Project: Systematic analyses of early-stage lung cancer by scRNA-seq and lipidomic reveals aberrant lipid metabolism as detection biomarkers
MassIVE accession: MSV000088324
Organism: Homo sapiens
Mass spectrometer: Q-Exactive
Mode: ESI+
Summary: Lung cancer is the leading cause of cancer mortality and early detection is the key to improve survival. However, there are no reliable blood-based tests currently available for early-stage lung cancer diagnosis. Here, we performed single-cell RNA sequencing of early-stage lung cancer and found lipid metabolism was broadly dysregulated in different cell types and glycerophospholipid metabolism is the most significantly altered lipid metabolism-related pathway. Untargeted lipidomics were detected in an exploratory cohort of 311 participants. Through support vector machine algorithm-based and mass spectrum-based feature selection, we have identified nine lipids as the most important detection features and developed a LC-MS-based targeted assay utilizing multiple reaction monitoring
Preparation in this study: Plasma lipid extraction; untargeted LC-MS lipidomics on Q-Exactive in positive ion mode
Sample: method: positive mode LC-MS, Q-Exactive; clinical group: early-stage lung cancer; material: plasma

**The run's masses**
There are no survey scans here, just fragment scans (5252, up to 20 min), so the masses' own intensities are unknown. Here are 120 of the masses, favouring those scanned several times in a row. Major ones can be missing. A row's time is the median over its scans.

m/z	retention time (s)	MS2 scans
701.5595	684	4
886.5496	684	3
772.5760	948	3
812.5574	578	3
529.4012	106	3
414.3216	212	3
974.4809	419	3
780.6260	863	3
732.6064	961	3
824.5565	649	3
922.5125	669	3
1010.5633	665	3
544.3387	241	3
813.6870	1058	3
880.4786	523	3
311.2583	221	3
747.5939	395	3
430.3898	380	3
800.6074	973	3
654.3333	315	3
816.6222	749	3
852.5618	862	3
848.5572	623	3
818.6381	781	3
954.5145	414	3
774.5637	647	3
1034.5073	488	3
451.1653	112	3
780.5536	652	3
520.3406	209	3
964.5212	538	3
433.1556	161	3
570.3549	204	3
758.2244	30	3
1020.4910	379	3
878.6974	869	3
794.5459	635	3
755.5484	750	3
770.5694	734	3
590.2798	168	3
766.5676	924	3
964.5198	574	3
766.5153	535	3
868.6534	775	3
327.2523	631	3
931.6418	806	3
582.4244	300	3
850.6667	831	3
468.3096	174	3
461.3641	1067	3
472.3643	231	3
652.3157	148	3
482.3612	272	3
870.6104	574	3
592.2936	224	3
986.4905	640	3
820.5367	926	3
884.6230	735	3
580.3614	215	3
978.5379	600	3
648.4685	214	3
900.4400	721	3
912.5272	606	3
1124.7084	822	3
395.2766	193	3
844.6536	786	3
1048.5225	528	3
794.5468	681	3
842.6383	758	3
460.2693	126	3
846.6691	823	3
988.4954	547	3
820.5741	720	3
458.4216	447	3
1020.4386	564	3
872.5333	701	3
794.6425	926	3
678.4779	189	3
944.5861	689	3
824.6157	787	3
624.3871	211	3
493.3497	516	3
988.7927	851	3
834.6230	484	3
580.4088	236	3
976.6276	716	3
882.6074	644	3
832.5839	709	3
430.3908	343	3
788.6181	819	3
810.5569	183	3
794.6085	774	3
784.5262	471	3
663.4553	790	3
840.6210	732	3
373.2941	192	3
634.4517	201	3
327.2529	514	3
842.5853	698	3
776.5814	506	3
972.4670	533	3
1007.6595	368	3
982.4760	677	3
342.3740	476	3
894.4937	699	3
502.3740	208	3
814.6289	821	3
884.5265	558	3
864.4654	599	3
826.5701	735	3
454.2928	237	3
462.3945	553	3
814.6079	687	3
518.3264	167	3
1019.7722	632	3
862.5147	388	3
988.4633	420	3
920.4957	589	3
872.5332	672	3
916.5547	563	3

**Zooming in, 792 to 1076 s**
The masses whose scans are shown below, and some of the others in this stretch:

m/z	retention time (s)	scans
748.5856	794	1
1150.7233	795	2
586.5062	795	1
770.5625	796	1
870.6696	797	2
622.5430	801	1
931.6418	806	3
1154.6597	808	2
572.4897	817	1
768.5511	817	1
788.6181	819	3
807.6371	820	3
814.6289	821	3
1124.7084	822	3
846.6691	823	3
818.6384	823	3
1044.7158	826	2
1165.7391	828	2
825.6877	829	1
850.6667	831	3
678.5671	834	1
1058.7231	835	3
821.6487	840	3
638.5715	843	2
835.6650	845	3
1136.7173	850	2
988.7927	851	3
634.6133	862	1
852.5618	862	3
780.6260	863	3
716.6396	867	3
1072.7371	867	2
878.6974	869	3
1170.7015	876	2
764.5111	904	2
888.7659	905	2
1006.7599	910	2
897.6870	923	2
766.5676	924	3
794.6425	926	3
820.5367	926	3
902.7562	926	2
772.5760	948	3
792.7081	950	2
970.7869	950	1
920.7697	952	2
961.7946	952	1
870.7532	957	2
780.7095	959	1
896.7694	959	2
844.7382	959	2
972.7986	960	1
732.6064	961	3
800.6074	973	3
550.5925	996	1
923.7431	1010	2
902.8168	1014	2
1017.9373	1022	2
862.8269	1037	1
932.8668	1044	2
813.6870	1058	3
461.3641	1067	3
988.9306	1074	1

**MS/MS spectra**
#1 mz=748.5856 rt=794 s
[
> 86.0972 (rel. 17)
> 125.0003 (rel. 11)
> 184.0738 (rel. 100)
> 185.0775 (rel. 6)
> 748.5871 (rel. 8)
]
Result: PC 33:0, C41H82NO8P, [M+H]+; phosphatidylcholine by its class-specific fragments.
Peaks:
- 86.0972 = C5H12N+
- 125.0003 = C2H6O4P+
- 748.5871 = C41H83NO8P+ precursor

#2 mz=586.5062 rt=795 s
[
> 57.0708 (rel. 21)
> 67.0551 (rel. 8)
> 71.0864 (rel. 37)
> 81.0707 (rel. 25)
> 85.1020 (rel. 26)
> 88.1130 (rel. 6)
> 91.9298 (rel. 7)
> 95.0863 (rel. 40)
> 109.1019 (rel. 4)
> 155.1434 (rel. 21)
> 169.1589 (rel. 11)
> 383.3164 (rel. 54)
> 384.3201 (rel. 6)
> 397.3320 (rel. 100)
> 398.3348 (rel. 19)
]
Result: [M+NH4]+ of TG 31:0, C34H64O6 (rule-based lipid annotation).
Peaks:
- 57.0708 = C4H9+
- 67.0551 = C5H7+
- 71.0864 = C5H11+
- 81.0707 = C6H9+
- 85.1020 = C6H13+
- 88.1130 = C5H14N+
- 95.0863 = C7H11+
- 109.1019 = C8H13+
- 155.1434 = C10H19O+
- 169.1589 = C11H21O+
- 383.3164 = C23H43O4+
- 397.3320 = C24H45O4+ (loss of C10H23NO2)

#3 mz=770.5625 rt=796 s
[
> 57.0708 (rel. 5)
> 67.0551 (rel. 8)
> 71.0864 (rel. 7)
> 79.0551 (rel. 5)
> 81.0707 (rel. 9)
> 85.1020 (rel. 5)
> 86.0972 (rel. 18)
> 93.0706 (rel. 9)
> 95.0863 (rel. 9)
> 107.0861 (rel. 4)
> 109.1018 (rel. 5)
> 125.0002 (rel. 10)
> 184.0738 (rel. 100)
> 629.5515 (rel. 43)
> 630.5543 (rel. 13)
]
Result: Elutes with scan 1, and together they fit one molecule, C41H82NO8P, as [M+H]+ there and [M+Na]+ here. Without that clue: Low-mass fragments fit 109.1018 C8H13+, 95.0863 C7H11+, 93.0706 C7H9+, 86.0972 C5H12N+, 81.0707 C6H9+, 71.0864 C5H11+, 67.0551 C5H7+.

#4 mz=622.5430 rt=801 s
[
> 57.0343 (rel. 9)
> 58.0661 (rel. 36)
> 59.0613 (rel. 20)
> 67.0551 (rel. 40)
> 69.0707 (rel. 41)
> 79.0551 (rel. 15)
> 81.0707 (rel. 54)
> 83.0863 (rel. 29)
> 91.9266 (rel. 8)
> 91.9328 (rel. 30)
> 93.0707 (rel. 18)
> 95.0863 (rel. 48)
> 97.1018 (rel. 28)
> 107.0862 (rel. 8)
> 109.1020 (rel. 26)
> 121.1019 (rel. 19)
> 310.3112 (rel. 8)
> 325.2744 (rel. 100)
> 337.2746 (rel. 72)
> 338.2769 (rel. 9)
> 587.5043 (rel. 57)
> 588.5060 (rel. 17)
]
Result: Ion formula C38H72NO5+; adduct and structure open. (p = 0.99). Class: Glycerolipids.
Peaks:
- 57.0343 = C3H5O+
- 67.0551 = C5H7+
- 69.0707 = C5H9+
- 79.0551 = C6H7+
- 81.0707 = C6H9+
- 83.0863 = C6H11+
- 93.0707 = C7H9+
- 95.0863 = C7H11+
- 97.1018 = C7H13+
- 107.0862 = C8H11+
- 109.1020 = C8H13+
- 121.1019 = C9H13+
- 310.3112 = C20H40NO+
- 325.2744 = C20H37O3+
- 337.2746 = C21H37O3+
- 587.5043 = C38H67O4+ (loss of H2O + NH3)

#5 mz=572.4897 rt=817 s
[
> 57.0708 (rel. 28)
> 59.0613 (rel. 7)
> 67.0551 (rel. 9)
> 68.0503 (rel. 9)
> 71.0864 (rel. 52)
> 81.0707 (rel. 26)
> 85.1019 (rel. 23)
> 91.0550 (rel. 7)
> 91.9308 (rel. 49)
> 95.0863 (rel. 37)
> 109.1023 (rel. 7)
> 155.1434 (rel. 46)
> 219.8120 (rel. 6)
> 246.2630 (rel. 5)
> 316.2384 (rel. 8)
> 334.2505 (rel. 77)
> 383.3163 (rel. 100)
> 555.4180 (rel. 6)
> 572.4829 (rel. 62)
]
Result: Lipid: TG 30:0 (C33H62O6, [M+NH4]+). Only the total of carbons and double bonds is known.
Peaks:
- 57.0708 = C4H9+
- 67.0551 = C5H7+
- 68.0503 = C4H6N+
- 71.0864 = C5H11+
- 81.0707 = C6H9+
- 85.1019 = C6H13+
- 91.0550 = C7H7+
- 95.0863 = C7H11+
- 109.1023 = C8H13+
- 155.1434 = C10H19O+
- 383.3163 = C23H43O4+ (loss of C10H23NO2)

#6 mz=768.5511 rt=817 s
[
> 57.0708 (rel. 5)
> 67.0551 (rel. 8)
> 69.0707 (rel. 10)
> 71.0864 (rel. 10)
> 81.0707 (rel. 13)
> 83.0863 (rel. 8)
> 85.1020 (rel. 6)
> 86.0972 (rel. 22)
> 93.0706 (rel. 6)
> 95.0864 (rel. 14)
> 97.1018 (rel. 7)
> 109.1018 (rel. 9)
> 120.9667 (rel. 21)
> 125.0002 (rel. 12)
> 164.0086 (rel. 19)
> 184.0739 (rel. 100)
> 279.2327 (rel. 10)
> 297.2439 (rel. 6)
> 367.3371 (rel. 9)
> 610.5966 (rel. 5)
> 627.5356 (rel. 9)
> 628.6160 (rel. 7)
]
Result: Tentative composition C43H79NO8P+. (p = 0.59).
Peaks:
- 57.0708 = C4H9+
- 67.0551 = C5H7+
- 69.0707 = C5H9+
- 71.0864 = C5H11+
- 81.0707 = C6H9+
- 83.0863 = C6H11+
- 85.1020 = C6H13+
- 86.0972 = C5H12N+
- 93.0706 = C7H9+
- 95.0864 = C7H11+
- 97.1018 = C7H13+
- 109.1018 = C8H13+
- 125.0002 = C2H6O4P+
- 279.2327 = C18H31O2+
- 297.2439 = C18H33O3+
- 367.3371 = C27H43+
- 610.5966 = C42H76NO+ (loss of CH3O7P)
- 627.5356 = C41H71O4+ (loss of C2H8NO4P)

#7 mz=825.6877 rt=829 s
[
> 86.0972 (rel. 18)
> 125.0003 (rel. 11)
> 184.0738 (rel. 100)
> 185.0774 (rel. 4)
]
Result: Ion formula C48H94N2O6P+; adduct and structure open. (p = 0.99).
Peaks:
- 86.0972 = C5H12N+
- 125.0003 = C2H6O4P+

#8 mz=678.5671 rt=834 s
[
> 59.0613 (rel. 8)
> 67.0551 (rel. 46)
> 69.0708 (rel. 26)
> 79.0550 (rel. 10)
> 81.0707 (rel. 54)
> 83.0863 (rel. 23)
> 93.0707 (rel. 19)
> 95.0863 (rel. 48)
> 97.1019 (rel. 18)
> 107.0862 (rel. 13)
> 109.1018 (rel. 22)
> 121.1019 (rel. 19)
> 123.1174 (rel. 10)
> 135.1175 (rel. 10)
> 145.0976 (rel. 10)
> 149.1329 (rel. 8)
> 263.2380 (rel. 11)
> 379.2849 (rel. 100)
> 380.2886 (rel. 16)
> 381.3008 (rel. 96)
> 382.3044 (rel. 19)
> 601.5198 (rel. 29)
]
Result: Ion formula C41H76NO6+; adduct and structure open. (p = 0.99).
Peaks:
- 67.0551 = C5H7+
- 69.0708 = C5H9+
- 79.0550 = C6H7+
- 81.0707 = C6H9+
- 83.0863 = C6H11+
- 93.0707 = C7H9+
- 95.0863 = C7H11+
- 97.1019 = C7H13+
- 107.0862 = C8H11+
- 109.1018 = C8H13+
- 121.1019 = C9H13+
- 123.1174 = C9H15+
- 135.1175 = C10H15+
- 149.1329 = C11H17+
- 263.2380 = C18H31O+
- 379.2849 = C23H39O4+
- 381.3008 = C23H41O4+
- 601.5198 = C39H69O4+ (loss of C2H7NO2)

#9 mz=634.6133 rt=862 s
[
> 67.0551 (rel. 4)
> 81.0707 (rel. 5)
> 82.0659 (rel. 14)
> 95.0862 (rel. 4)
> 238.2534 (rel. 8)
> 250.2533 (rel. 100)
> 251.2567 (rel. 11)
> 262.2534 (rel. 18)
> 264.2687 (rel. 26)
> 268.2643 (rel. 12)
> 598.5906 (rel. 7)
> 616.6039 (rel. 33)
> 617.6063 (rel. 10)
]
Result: Ion C41H80NO3+, likely [M+H]+ of C41H79NO3; structure open. (p = 0.94). Class: Sphingolipids.
Peaks:
- 67.0551 = C5H7+
- 81.0707 = C6H9+
- 82.0659 = C5H8N+
- 95.0862 = C7H11+
- 238.2534 = C16H32N+
- 250.2533 = C17H32N+
- 262.2534 = C18H32N+
- 264.2687 = C18H34N+
- 268.2643 = C17H34NO+
- 616.6039 = C41H78NO2+ (loss of H2O)

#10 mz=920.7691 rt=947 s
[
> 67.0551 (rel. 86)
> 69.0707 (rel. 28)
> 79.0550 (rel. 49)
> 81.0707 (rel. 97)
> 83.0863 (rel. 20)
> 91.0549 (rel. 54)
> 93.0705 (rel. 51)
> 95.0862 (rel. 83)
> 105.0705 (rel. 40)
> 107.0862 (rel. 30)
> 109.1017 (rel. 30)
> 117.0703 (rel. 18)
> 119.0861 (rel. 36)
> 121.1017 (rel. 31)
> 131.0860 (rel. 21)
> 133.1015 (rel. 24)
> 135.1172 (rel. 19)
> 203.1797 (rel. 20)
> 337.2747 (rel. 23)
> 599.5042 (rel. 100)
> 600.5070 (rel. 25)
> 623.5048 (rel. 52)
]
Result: Level 3: TG 56:8 | C59H98O6 | [M+NH4]+.
Peaks:
- 67.0551 = C5H7+
- 69.0707 = C5H9+
- 79.0550 = C6H7+
- 81.0707 = C6H9+
- 83.0863 = C6H11+
- 91.0549 = C7H7+
- 93.0705 = C7H9+
- 95.0862 = C7H11+
- 105.0705 = C8H9+
- 107.0862 = C8H11+
- 109.1017 = C8H13+
- 117.0703 = C9H9+
- 119.0861 = C9H11+
- 121.1017 = C9H13+
- 131.0860 = C10H11+
- 133.1015 = C10H13+
- 135.1172 = C10H15+
- 203.1797 = C15H23+
- 337.2747 = C21H37O3+
- 599.5042 = C39H67O4+
- 623.5048 = C41H67O4+

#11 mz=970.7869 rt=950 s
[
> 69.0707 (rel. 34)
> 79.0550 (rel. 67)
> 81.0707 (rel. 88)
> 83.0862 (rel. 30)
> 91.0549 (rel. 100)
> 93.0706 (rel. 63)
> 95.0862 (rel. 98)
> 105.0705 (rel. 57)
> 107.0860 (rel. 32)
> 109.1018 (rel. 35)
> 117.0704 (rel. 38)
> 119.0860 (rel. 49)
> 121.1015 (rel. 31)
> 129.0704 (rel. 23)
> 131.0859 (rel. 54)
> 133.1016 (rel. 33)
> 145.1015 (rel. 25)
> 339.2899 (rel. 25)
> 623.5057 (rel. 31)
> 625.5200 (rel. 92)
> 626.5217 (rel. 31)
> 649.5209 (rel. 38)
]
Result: Ion formula C63H104NO6+; adduct and structure open. (p = 1.00).
Peaks:
- 69.0707 = C5H9+
- 79.0550 = C6H7+
- 81.0707 = C6H9+
- 83.0862 = C6H11+
- 91.0549 = C7H7+
- 93.0706 = C7H9+
- 95.0862 = C7H11+
- 105.0705 = C8H9+
- 107.0860 = C8H11+
- 109.1018 = C8H13+
- 117.0704 = C9H9+
- 119.0860 = C9H11+
- 121.1015 = C9H13+
- 129.0704 = C10H9+
- 131.0859 = C10H11+
- 133.1016 = C10H13+
- 145.1015 = C11H13+
- 339.2899 = C21H39O3+
- 623.5057 = C41H67O4+
- 625.5200 = C41H69O4+
- 649.5209 = C43H69O4+

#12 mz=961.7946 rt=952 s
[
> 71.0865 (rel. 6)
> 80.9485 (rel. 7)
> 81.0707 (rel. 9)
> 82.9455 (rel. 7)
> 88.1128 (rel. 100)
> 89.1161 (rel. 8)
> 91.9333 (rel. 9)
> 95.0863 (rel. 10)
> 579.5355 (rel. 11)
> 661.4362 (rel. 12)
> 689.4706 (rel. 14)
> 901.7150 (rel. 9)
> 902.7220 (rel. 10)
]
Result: Ion formula C61H105N2O6+; adduct and structure open. This ion alone may not settle the call. (p = 0.97).
Peaks:
- 71.0865 = C5H11+
- 81.0707 = C6H9+
- 88.1128 = C5H14N+
- 95.0863 = C7H11+
- 579.5355 = C37H71O4+

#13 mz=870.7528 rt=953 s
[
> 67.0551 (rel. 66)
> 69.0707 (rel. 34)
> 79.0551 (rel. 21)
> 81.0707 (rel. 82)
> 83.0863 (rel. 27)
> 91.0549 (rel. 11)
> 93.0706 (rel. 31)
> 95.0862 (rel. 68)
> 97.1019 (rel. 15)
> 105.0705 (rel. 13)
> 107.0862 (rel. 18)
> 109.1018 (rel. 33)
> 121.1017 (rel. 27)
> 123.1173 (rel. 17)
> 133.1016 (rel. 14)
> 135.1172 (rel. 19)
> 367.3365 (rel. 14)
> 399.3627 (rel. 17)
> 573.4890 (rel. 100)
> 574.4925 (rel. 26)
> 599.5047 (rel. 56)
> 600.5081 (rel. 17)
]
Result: Level 3: TG 52:5 | C55H96O6 | [M+NH4]+.
Peaks:
- 67.0551 = C5H7+
- 69.0707 = C5H9+
- 79.0551 = C6H7+
- 81.0707 = C6H9+
- 83.0863 = C6H11+
- 91.0549 = C7H7+
- 93.0706 = C7H9+
- 95.0862 = C7H11+
- 97.1019 = C7H13+
- 105.0705 = C8H9+
- 107.0862 = C8H11+
- 109.1018 = C8H13+
- 121.1017 = C9H13+
- 123.1173 = C9H15+
- 133.1016 = C10H13+
- 135.1172 = C10H15+
- 367.3365 = C27H43+
- 399.3627 = C28H47O+
- 573.4890 = C37H65O4+
- 599.5047 = C39H67O4+

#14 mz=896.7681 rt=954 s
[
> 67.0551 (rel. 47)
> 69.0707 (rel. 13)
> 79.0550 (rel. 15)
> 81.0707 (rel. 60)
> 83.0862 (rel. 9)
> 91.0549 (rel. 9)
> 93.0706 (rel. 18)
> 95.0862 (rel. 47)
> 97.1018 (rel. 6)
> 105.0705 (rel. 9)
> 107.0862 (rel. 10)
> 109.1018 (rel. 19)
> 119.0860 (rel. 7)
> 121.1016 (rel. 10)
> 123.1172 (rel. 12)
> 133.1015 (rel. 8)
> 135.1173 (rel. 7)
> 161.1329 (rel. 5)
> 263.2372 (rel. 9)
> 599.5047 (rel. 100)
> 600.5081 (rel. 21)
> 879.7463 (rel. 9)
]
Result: Lipid: TG 54:6 (C57H98O6, [M+NH4]+).
Peaks:
- 67.0551 = C5H7+
- 69.0707 = C5H9+
- 79.0550 = C6H7+
- 81.0707 = C6H9+
- 83.0862 = C6H11+
- 91.0549 = C7H7+
- 93.0706 = C7H9+
- 95.0862 = C7H11+
- 97.1018 = C7H13+
- 105.0705 = C8H9+
- 107.0862 = C8H11+
- 109.1018 = C8H13+
- 119.0860 = C9H11+
- 121.1016 = C9H13+
- 123.1172 = C9H15+
- 133.1015 = C10H13+
- 135.1173 = C10H15+
- 161.1329 = C12H17+
- 263.2372 = C18H31O+
- 599.5047 = C39H67O4+
- 879.7463 = C57H99O6+ (loss of NH3)

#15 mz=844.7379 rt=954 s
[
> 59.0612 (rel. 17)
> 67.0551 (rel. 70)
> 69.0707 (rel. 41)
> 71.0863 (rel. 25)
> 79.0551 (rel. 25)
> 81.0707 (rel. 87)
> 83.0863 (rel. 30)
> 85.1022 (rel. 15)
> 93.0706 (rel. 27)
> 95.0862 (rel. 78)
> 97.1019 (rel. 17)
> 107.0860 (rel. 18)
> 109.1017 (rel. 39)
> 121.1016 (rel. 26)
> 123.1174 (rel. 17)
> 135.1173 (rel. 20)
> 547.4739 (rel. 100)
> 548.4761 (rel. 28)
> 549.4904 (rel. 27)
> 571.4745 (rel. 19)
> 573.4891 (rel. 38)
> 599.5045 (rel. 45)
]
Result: Ion formula C53H98NO6+; adduct and structure open. (p = 1.00).
Peaks:
- 67.0551 = C5H7+
- 69.0707 = C5H9+
- 71.0863 = C5H11+
- 79.0551 = C6H7+
- 81.0707 = C6H9+
- 83.0863 = C6H11+
- 85.1022 = C6H13+
- 93.0706 = C7H9+
- 95.0862 = C7H11+
- 97.1019 = C7H13+
- 107.0860 = C8H11+
- 109.1017 = C8H13+
- 121.1016 = C9H13+
- 123.1174 = C9H15+
- 135.1173 = C10H15+
- 547.4739 = C35H63O4+
- 549.4904 = C35H65O4+
- 571.4745 = C37H63O4+
- 573.4891 = C37H65O4+
- 599.5045 = C39H67O4+

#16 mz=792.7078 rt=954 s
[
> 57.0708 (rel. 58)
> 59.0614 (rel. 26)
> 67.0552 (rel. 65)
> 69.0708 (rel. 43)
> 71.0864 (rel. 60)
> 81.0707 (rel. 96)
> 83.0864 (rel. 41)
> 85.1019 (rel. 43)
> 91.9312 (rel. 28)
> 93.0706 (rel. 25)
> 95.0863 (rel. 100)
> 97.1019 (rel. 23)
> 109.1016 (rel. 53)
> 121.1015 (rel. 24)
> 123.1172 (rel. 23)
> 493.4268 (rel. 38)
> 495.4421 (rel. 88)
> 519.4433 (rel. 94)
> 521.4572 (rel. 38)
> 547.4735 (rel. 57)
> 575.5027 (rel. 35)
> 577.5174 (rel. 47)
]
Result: Ion formula C49H94NO6+; adduct and structure open. (p = 0.99).
Peaks:
- 57.0708 = C4H9+
- 67.0552 = C5H7+
- 69.0708 = C5H9+
- 71.0864 = C5H11+
- 81.0707 = C6H9+
- 83.0864 = C6H11+
- 85.1019 = C6H13+
- 93.0706 = C7H9+
- 95.0863 = C7H11+
- 97.1019 = C7H13+
- 109.1016 = C8H13+
- 121.1015 = C9H13+
- 123.1172 = C9H15+
- 493.4268 = C31H57O4+
- 495.4421 = C31H59O4+
- 519.4433 = C33H59O4+
- 521.4572 = C33H61O4+
- 547.4735 = C35H63O4+

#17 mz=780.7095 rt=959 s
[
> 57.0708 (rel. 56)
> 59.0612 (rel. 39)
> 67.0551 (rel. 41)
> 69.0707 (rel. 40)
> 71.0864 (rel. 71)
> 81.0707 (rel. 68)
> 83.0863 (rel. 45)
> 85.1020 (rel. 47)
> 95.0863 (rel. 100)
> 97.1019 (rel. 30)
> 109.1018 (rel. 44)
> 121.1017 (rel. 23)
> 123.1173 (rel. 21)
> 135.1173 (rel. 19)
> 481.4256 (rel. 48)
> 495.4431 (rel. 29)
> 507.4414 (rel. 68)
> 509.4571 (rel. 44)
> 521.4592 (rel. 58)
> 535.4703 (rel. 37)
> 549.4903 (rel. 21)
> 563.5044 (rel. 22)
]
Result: [M+NH4]+ of TG 45:1, C48H90O6 (rule-based lipid annotation).
Peaks:
- 57.0708 = C4H9+
- 67.0551 = C5H7+
- 69.0707 = C5H9+
- 71.0864 = C5H11+
- 81.0707 = C6H9+
- 83.0863 = C6H11+
- 85.1020 = C6H13+
- 95.0863 = C7H11+
- 97.1019 = C7H13+
- 109.1018 = C8H13+
- 121.1017 = C9H13+
- 123.1173 = C9H15+
- 135.1173 = C10H15+
- 481.4256 = C30H57O4+
- 495.4431 = C31H59O4+
- 507.4414 = C32H59O4+
- 509.4571 = C32H61O4+
- 521.4592 = C33H61O4+
- 549.4903 = C35H65O4+
- 563.5044 = C36H67O4+

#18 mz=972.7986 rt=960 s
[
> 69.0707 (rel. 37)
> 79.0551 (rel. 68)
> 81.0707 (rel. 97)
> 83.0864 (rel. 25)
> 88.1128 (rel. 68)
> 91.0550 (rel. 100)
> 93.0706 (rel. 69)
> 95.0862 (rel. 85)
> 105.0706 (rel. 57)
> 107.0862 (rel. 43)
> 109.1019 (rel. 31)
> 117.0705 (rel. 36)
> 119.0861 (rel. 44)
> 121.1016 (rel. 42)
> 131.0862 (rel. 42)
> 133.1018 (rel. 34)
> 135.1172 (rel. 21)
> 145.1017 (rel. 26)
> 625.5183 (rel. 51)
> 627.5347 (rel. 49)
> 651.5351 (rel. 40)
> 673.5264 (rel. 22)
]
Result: Ion formula C63H106NO6+; adduct and structure open. (p = 1.00).
Peaks:
- 69.0707 = C5H9+
- 79.0551 = C6H7+
- 81.0707 = C6H9+
- 83.0864 = C6H11+
- 91.0550 = C7H7+
- 93.0706 = C7H9+
- 95.0862 = C7H11+
- 105.0706 = C8H9+
- 107.0862 = C8H11+
- 109.1019 = C8H13+
- 117.0705 = C9H9+
- 119.0861 = C9H11+
- 121.1016 = C9H13+
- 131.0862 = C10H11+
- 133.1018 = C10H13+
- 135.1172 = C10H15+
- 145.1017 = C11H13+
- 627.5347 = C41H71O4+
- 651.5351 = C43H71O4+
- 673.5264 = C45H69O4+

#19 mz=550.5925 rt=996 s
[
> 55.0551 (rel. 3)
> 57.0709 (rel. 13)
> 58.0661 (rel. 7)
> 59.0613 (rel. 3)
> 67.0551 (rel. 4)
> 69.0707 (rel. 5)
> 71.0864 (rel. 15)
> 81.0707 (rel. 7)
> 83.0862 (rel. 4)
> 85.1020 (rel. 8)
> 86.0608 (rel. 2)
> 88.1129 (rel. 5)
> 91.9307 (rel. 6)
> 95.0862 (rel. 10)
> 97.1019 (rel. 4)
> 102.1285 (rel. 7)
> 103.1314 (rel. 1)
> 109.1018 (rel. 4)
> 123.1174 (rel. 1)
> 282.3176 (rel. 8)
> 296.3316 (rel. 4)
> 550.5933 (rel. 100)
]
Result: Ion formula C37H76NO+; adduct and structure open. (p = 0.92).
Peaks:
- 55.0551 = C4H7+
- 57.0709 = C4H9+
- 58.0661 = C3H8N+
- 67.0551 = C5H7+
- 69.0707 = C5H9+
- 71.0864 = C5H11+
- 81.0707 = C6H9+
- 83.0862 = C6H11+
- 85.1020 = C6H13+
- 86.0608 = C4H8NO+
- 88.1129 = C5H14N+
- 95.0862 = C7H11+
- 97.1019 = C7H13+
- 102.1285 = C6H16N+
- 109.1018 = C8H13+
- 123.1174 = C9H15+
- 282.3176 = C19H40N+
- 296.3316 = C20H42N+
- 550.5933 = C37H76NO+ precursor

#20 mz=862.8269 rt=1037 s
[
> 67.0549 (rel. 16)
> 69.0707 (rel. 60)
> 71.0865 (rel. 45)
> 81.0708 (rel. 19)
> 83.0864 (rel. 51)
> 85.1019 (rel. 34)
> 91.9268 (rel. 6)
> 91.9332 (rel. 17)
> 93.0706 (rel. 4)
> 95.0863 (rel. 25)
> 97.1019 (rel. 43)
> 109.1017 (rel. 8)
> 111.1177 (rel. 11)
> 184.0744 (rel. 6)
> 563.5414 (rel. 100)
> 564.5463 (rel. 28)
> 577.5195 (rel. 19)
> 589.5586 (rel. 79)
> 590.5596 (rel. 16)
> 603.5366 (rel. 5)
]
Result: Tentative composition C55H108NO5+.
Peaks:
- 67.0549 = C5H7+
- 69.0707 = C5H9+
- 71.0865 = C5H11+
- 81.0708 = C6H9+
- 83.0864 = C6H11+
- 85.1019 = C6H13+
- 93.0706 = C7H9+
- 95.0863 = C7H11+
- 97.1019 = C7H13+
- 109.1017 = C8H13+
- 111.1177 = C8H15+
- 563.5414 = C37H71O3+
- 577.5195 = C37H69O4+
- 589.5586 = C39H73O3+

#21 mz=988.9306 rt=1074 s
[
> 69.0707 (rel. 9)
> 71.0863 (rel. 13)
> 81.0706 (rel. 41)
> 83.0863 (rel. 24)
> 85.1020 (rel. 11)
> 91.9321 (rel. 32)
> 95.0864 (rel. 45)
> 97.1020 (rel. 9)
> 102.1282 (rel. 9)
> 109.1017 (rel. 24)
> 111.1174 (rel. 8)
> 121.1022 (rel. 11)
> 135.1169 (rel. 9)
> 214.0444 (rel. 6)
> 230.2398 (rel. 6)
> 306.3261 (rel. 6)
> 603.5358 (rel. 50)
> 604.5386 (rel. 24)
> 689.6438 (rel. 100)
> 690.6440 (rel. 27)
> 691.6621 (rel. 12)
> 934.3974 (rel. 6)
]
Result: Ion formula C63H122NO6+; adduct and structure open. (p = 1.00).
Peaks:
- 69.0707 = C5H9+
- 71.0863 = C5H11+
- 81.0706 = C6H9+
- 83.0863 = C6H11+
- 85.1020 = C6H13+
- 95.0864 = C7H11+
- 97.1020 = C7H13+
- 109.1017 = C8H13+
- 111.1174 = C8H15+
- 121.1022 = C9H13+
- 135.1169 = C10H15+
- 603.5358 = C39H71O4+
- 690.6440 = C44H84NO4+
- 691.6621 = C45H87O4+

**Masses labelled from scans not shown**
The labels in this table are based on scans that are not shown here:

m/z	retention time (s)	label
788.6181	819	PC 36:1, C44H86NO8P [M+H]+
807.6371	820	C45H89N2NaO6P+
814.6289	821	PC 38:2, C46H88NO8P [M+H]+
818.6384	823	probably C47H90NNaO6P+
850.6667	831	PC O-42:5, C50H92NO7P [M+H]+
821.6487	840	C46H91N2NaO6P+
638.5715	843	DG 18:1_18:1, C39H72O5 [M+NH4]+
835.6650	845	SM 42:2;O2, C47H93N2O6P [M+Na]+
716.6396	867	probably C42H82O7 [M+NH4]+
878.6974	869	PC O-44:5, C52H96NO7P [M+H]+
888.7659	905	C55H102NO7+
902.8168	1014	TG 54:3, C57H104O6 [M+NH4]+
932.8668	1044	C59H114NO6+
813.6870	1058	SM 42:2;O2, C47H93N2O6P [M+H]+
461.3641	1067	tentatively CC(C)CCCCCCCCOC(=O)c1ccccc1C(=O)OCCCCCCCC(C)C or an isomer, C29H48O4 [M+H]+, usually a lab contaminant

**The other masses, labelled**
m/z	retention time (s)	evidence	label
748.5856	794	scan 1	PC 33:0, C41H82NO8P [M+H]+
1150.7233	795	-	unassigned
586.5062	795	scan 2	TG 31:0, C34H64O6 [M+NH4]+
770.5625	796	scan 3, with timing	probably [M+Na]+ of the molecule that gives 748.5856 (PC 33:0)
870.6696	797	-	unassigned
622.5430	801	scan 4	C38H72NO5+
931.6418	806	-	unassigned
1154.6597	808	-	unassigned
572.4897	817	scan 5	TG 30:0, C33H62O6 [M+NH4]+
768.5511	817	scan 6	tentatively C43H79NO8P+
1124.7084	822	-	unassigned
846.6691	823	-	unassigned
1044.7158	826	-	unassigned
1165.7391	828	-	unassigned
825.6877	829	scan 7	C48H94N2O6P+
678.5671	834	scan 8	C41H76NO6+
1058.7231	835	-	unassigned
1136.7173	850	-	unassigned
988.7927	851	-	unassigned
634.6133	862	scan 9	probably C41H79NO3 [M+H]+
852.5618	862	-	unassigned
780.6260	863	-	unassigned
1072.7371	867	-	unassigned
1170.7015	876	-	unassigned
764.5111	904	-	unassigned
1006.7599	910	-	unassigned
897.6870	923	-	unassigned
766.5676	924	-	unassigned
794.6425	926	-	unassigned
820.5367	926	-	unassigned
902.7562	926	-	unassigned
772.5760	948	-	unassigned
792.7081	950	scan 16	C49H94NO6+
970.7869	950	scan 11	C63H104NO6+
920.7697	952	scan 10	TG 56:8, C59H98O6 [M+NH4]+
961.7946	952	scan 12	probably C61H105N2O6+
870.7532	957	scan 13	TG 52:5, C55H96O6 [M+NH4]+
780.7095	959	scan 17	TG 45:1, C48H90O6 [M+NH4]+
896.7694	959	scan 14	TG 54:6, C57H98O6 [M+NH4]+
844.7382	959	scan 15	C53H98NO6+
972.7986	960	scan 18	C63H106NO6+
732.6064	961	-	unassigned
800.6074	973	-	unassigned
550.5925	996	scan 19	C37H76NO+
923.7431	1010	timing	probably [M+K]+ of the molecule that gives 902.8168 (TG 54:3)
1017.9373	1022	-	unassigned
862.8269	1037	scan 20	tentatively C55H108NO5+
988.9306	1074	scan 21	C63H122NO6+

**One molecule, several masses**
- At 794 s, 2 masses probably come from one molecule, PC 33:0 (C41H82NO8P): 748.5856 [M+H]+ and 770.5625 [M+Na]+.
- At 1014 s, 2 masses probably come from one molecule, TG 54:3 (C57H104O6): 902.8168 [M+NH4]+ and 923.7431 [M+K]+.